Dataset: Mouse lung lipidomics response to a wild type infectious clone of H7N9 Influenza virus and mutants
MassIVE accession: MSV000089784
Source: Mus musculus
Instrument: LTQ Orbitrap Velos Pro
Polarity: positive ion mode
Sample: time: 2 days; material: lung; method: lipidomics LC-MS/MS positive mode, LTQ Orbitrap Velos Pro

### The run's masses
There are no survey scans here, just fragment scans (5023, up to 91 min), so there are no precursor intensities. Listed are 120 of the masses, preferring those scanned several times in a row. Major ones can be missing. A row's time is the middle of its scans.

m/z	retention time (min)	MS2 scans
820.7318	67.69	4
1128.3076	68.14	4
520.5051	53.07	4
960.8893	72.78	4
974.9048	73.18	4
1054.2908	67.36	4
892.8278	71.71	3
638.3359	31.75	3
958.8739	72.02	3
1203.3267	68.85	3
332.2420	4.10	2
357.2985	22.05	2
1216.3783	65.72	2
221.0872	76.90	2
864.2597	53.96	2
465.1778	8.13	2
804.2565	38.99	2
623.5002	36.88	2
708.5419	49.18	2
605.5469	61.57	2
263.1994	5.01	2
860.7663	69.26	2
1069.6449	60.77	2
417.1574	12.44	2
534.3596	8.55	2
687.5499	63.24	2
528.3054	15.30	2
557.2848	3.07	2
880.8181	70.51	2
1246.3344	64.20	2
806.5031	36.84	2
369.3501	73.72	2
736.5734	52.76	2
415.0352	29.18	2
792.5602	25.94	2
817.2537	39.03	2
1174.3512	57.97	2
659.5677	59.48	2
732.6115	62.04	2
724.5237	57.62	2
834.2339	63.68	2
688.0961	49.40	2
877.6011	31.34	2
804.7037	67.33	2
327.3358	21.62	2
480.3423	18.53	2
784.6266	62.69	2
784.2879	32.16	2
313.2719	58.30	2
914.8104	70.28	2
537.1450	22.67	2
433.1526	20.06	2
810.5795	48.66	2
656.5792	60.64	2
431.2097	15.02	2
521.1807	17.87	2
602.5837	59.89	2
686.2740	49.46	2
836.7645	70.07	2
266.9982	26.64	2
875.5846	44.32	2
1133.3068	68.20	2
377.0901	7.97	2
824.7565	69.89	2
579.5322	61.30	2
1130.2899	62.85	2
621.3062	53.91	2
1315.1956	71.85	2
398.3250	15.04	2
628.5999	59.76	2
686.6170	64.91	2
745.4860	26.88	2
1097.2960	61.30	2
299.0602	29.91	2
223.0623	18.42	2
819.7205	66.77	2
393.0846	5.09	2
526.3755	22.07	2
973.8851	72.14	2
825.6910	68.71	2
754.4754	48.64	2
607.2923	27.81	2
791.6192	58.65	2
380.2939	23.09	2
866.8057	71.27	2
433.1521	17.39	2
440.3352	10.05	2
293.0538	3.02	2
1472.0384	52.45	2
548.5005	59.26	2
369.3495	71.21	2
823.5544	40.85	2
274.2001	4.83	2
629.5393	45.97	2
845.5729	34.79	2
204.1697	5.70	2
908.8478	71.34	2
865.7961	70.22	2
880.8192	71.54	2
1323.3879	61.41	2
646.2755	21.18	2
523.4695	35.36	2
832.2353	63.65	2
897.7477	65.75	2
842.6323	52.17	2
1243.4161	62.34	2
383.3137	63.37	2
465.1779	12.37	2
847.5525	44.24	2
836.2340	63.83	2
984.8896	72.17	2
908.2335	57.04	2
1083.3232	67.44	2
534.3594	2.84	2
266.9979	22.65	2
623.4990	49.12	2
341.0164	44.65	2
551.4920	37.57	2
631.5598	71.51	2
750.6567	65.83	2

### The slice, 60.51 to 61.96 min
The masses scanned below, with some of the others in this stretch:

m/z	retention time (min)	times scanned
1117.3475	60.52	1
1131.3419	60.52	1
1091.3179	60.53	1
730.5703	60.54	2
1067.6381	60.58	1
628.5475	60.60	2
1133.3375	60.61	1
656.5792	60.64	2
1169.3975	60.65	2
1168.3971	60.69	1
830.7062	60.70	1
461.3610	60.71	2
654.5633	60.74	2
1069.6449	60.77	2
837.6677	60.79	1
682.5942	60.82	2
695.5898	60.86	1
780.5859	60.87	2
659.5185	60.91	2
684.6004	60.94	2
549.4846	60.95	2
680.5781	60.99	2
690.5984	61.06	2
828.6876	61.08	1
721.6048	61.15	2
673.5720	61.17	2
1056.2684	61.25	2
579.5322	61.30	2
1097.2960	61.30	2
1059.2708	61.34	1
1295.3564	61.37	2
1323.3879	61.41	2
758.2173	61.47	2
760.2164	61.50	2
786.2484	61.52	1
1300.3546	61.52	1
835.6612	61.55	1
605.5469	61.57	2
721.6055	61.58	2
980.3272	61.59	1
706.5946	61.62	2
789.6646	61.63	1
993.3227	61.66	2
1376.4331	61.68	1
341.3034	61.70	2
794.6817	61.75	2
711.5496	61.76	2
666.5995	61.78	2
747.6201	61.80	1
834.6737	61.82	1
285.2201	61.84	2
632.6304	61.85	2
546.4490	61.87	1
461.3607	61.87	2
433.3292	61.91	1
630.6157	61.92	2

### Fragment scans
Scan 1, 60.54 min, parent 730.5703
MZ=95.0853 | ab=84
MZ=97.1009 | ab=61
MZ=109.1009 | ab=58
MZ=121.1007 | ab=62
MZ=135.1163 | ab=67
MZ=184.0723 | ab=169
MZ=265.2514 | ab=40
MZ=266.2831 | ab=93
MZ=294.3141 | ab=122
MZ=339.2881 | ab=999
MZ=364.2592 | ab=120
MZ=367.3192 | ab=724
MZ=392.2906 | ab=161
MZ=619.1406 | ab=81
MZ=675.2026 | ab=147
Composition C41H81NO7P+; not identified further. Likely class: Glycerophospholipids.
Peak assignments:
- 95.0853: C7H11+
- 97.1009: C7H13+
- 109.1009: C8H13+
- 121.1007: C9H13+
- 135.1163: C10H15+
- 184.0723: C5H15NO4P+
- 265.2514: C18H33O+
- 266.2831: C18H36N+
- 294.3141: C20H40N+
- 339.2881: C21H39O3+
- 364.2592: C18H39NO4P+
- 367.3192: C23H43O3+
- 392.2906: C20H43NO4P+

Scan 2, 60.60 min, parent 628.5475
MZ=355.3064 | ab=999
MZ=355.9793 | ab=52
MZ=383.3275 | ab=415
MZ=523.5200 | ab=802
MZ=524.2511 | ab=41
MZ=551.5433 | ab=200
Composition C37H74NO6+; not identified further. A better scan would help confirm this.

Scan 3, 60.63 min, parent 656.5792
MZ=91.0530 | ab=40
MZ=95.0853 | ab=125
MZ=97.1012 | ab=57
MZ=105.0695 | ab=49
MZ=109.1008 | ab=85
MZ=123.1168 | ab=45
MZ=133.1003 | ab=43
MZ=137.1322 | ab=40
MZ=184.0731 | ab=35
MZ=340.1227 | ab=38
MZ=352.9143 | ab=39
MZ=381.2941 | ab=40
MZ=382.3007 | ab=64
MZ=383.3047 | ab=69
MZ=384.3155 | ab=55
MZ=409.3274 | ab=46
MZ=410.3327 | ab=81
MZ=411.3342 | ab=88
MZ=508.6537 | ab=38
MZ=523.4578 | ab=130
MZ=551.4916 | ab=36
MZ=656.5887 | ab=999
Low-mass fragments fit 137.1322 C10H17+, 133.1003 C10H13+, 123.1168 C9H15+, 109.1008 C8H13+, 105.0695 C8H9+, 97.1012 C7H13+, 95.0853 C7H11+. Candidate ion formulas, none certain: C39H78NO6+, score 0.33.

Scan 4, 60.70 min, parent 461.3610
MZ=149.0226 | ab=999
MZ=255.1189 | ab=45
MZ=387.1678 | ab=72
Likely formula C29H48O4 ([M+H]+, ion C29H49O4+). Likely class: Benzene and substituted derivatives.
Structure candidates for C29H48O4 [M+H]+, most likely first:
- 1-O-decyl 2-O-undecyl benzene-1,2-dicarboxylate, CCCCCCCCCCCOC(=O)c1ccccc1C(=O)OCCCCCCCCCC 16%
- 2-henicosoxycarbonylbenzoic acid, CCCCCCCCCCCCCCCCCCCCCOC(=O)c1ccccc1C(=O)O 10%
- 2-O-heptan-2-yl 1-O-tetradecyl benzene-1,2-dicarboxylate, CCCCCCCCCCCCCCOC(=O)c1ccccc1C(=O)OC(C)CCCCC 3%
- other 71%
Peak assignments:
- 149.0226: C8H5O3+

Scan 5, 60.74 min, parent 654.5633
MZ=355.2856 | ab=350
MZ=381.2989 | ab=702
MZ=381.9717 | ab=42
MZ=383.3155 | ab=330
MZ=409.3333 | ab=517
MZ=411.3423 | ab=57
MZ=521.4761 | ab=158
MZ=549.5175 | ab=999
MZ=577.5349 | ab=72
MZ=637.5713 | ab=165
Composition C39H76NO6+; not identified further.

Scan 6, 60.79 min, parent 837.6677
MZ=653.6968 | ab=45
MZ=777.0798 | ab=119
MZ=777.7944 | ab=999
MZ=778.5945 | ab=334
Tentative composition C47H93N2NaO6P+. The selected precursor is its M+2 isotope peak.

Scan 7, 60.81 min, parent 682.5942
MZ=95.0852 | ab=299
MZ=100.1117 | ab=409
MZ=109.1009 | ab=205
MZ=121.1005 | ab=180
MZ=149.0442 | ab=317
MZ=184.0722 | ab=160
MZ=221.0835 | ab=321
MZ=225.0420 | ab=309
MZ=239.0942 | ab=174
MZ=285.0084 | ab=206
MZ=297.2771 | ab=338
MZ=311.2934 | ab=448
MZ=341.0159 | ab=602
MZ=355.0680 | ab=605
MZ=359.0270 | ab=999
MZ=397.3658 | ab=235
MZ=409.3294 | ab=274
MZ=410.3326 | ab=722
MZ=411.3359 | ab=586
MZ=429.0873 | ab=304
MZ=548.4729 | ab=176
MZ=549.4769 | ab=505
Likely siloxane background ion.

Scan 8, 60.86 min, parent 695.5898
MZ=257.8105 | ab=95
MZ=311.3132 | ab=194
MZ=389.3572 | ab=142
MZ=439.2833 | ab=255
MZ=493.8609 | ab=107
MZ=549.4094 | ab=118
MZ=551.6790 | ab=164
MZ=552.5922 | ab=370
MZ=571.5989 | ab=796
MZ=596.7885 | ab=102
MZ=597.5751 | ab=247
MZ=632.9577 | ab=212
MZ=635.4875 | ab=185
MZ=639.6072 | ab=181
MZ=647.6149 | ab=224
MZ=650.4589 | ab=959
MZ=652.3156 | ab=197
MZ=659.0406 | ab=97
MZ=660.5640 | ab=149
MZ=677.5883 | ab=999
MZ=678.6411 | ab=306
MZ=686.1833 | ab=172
Tentative composition C41H79N2O6+. This ion alone may not settle the call.

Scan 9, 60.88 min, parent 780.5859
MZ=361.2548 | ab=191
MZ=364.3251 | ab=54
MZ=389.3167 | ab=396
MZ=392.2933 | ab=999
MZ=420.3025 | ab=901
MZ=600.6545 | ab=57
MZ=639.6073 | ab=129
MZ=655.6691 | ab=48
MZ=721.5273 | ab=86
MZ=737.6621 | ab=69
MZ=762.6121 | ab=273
Likely formula C45H82NO7P ([M+H]+, ion C45H83NO7P+). Likely class: Glycerophospholipids.
Peak assignments:
- 389.3167: C22H46O3P+
- 392.2933: C27H38NO+
- 639.6073: C44H79O2+

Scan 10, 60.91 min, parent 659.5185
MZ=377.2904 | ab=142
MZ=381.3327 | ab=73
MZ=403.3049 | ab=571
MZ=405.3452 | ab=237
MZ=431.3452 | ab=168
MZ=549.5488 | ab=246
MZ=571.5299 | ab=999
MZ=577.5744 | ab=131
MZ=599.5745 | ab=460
Likely formula C39H72O6 ([M+Na]+, ion C39H72NaO6+). Likely class: Glycerolipids. A better scan would help confirm this.
Peak assignments:
- 381.3327: C22H46NaO3+
- 403.3049: C22H43O6+
- 571.5299: C35H71O5+

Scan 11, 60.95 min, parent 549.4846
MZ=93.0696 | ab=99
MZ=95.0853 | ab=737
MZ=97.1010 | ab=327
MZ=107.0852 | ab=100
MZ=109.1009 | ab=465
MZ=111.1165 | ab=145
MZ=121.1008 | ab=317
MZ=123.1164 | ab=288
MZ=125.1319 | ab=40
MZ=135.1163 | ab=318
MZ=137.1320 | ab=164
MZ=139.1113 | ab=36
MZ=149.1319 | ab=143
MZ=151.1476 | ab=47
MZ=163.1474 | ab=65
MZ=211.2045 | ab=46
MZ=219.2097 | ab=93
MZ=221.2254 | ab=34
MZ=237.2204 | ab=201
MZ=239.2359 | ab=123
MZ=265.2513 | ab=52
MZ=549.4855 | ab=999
Composition C35H65O4+; not identified further. Likely class: Glycerolipids.
Peak assignments:
- 93.0696: C7H9+
- 95.0853: C7H11+
- 97.1010: C7H13+
- 107.0852: C8H11+
- 109.1009: C8H13+
- 111.1165: C8H15+
- 121.1008: C9H13+
- 123.1164: C9H15+
- 125.1319: C9H17+
- 135.1163: C10H15+
- 137.1320: C10H17+
- 139.1113: C9H15O+
- 149.1319: C11H17+
- 151.1476: C11H19+
- 163.1474: C12H19+
- 211.2045: C14H27O+
- 219.2097: C16H27+
- 221.2254: C16H29+
- 237.2204: C16H29O+
- 239.2359: C16H31O+
- 265.2513: C18H33O+
- 549.4855: C35H65O4+ (precursor)

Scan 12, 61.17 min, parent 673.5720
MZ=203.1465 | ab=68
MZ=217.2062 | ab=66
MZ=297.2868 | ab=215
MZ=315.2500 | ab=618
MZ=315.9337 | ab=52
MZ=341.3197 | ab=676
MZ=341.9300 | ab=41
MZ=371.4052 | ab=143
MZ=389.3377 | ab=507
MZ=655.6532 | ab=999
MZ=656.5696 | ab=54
Composition C43H77O5+; not identified further. A better scan would help confirm this.

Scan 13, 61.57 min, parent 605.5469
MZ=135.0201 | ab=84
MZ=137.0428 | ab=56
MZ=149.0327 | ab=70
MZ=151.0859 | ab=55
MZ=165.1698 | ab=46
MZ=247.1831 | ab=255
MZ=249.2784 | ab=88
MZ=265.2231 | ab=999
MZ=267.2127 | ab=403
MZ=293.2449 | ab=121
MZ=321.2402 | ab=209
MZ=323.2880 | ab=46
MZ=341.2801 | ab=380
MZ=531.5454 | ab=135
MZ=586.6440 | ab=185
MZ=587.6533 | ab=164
Composition C39H73O4+; not identified further. A better scan would help confirm this.

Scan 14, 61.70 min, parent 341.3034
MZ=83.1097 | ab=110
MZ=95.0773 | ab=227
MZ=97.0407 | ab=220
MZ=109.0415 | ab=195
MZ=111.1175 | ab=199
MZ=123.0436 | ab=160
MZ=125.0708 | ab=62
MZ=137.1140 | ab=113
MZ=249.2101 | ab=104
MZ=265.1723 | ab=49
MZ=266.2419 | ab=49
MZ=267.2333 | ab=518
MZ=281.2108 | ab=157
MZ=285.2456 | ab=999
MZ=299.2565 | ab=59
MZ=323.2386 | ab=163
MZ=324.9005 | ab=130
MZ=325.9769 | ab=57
Composition C21H41O3+; not identified further. A better scan would help confirm this. Some main peaks are unassigned, so the spectrum may be mixed.

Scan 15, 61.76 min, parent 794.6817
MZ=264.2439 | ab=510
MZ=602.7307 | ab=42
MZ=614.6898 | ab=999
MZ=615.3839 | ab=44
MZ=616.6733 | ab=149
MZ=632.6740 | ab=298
Composition C48H92NO7+; not identified further. A better scan would help confirm this.

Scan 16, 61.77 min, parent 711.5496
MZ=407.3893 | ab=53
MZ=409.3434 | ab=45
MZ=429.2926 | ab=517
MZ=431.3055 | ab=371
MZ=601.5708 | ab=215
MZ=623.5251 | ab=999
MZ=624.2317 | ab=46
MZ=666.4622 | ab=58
Composition C43H76NaO6+; not identified further. A better scan would help confirm this.

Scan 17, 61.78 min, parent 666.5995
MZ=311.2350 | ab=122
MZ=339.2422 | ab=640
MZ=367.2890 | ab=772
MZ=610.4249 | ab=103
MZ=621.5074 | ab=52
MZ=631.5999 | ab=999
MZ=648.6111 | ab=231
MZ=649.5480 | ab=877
Tentative composition C41H80NO5+. A better scan would help confirm this. Some main peaks are unassigned, so the spectrum may be mixed.

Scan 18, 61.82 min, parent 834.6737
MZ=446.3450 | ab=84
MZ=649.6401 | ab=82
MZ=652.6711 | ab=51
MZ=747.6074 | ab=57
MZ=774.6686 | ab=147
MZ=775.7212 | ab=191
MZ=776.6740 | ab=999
A weak lead: HexCer 42:1;O2, C48H93NO8, [M+Na]+. This ion alone may not settle the call.
Peak assignments:
- 446.3450: C24H48NO6+

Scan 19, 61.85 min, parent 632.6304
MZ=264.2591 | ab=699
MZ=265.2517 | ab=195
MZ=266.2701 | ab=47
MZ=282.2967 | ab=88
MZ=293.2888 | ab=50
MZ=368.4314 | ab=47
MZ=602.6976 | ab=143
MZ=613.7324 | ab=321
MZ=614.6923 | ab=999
Composition C42H82NO2+; not identified further. A better scan would help confirm this. Some main peaks are unassigned, so the spectrum may be mixed.

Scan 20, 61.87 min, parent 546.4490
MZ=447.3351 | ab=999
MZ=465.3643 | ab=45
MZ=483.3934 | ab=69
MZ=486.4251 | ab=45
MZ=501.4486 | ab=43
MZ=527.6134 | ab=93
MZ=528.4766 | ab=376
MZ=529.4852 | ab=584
Tentative composition C34H60NO4+.

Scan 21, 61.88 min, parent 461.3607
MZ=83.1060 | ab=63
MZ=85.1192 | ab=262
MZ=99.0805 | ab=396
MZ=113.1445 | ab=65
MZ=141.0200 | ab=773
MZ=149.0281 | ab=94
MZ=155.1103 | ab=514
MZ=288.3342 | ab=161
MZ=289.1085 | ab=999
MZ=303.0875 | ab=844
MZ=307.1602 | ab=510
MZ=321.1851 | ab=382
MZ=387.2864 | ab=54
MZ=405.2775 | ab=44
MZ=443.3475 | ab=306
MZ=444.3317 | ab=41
Composition C29H49O4+; not identified further. A better scan would help confirm this. Some main peaks are unassigned, so the spectrum may be mixed.

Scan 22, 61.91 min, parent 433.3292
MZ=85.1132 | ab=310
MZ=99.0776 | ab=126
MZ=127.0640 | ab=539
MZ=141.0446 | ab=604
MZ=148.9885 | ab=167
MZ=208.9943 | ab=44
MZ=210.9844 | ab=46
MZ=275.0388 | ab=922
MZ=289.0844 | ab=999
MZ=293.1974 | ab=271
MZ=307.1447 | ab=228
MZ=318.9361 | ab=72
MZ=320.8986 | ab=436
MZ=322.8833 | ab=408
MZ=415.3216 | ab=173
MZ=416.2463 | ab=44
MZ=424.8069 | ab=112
Tentative composition C27H45O4+. The call may need more than this one scan. Some main peaks are unassigned, so the spectrum may be mixed.

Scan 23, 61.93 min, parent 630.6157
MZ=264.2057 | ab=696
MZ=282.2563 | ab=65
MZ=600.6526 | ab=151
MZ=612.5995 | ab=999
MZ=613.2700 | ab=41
Composition C42H80NO2+; not identified further. A better scan would help confirm this.

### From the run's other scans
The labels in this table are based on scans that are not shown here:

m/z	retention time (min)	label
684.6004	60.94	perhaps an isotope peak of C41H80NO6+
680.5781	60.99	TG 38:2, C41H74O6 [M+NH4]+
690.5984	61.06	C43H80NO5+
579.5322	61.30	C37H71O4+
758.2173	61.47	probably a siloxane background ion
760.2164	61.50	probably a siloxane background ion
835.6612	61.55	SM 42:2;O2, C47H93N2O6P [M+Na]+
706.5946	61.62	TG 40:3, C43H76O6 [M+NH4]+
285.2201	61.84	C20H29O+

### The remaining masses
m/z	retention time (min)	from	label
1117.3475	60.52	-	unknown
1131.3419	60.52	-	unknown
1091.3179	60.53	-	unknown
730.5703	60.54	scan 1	C41H81NO7P+
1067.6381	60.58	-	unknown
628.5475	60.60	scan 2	probably C37H74NO6+
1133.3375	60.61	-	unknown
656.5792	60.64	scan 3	unknown
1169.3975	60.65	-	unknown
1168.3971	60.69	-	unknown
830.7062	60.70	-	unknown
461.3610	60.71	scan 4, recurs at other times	probably C29H48O4 [M+H]+ (perhaps background, or a peak's tail)
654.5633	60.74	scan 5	probably C39H76NO6+
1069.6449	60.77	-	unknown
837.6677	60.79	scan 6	perhaps an isotope peak of C47H93N2NaO6P+
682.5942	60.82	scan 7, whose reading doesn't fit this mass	unknown
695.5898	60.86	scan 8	tentatively C41H79N2O6+
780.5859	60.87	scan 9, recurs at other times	probably C45H82NO7P [M+H]+ (perhaps background, or a peak's tail)
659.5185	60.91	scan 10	probably C39H72O6 [M+Na]+
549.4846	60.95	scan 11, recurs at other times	C35H65O4+ (perhaps background, or a peak's tail)
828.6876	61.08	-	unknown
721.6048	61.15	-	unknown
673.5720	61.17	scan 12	probably C43H77O5+
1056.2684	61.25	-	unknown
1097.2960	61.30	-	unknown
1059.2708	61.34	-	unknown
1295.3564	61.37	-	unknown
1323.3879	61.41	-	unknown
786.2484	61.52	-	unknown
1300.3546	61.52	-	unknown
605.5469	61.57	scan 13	probably C39H73O4+
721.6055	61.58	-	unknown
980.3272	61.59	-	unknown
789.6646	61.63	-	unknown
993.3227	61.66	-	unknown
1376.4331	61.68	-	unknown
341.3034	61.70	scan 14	probably C21H41O3+ (the spectrum may be mixed)
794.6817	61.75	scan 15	probably C48H92NO7+
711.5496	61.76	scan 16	probably C43H76NaO6+
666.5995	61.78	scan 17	tentatively C41H80NO5+ (the spectrum may be mixed)
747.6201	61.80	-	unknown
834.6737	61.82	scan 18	tentatively HexCer 42:1;O2, C48H93NO8 [M+Na]+
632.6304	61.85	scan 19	probably C42H82NO2+ (the spectrum may be mixed)
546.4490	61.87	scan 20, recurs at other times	tentatively C34H60NO4+ (perhaps background, or a peak's tail)
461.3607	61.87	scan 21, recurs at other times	probably C29H49O4+ (the spectrum may be mixed) (perhaps background, or a peak's tail)
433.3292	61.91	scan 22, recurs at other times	tentatively C27H45O4+ (the spectrum may be mixed) (perhaps background, or a peak's tail)
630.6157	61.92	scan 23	probably C42H80NO2+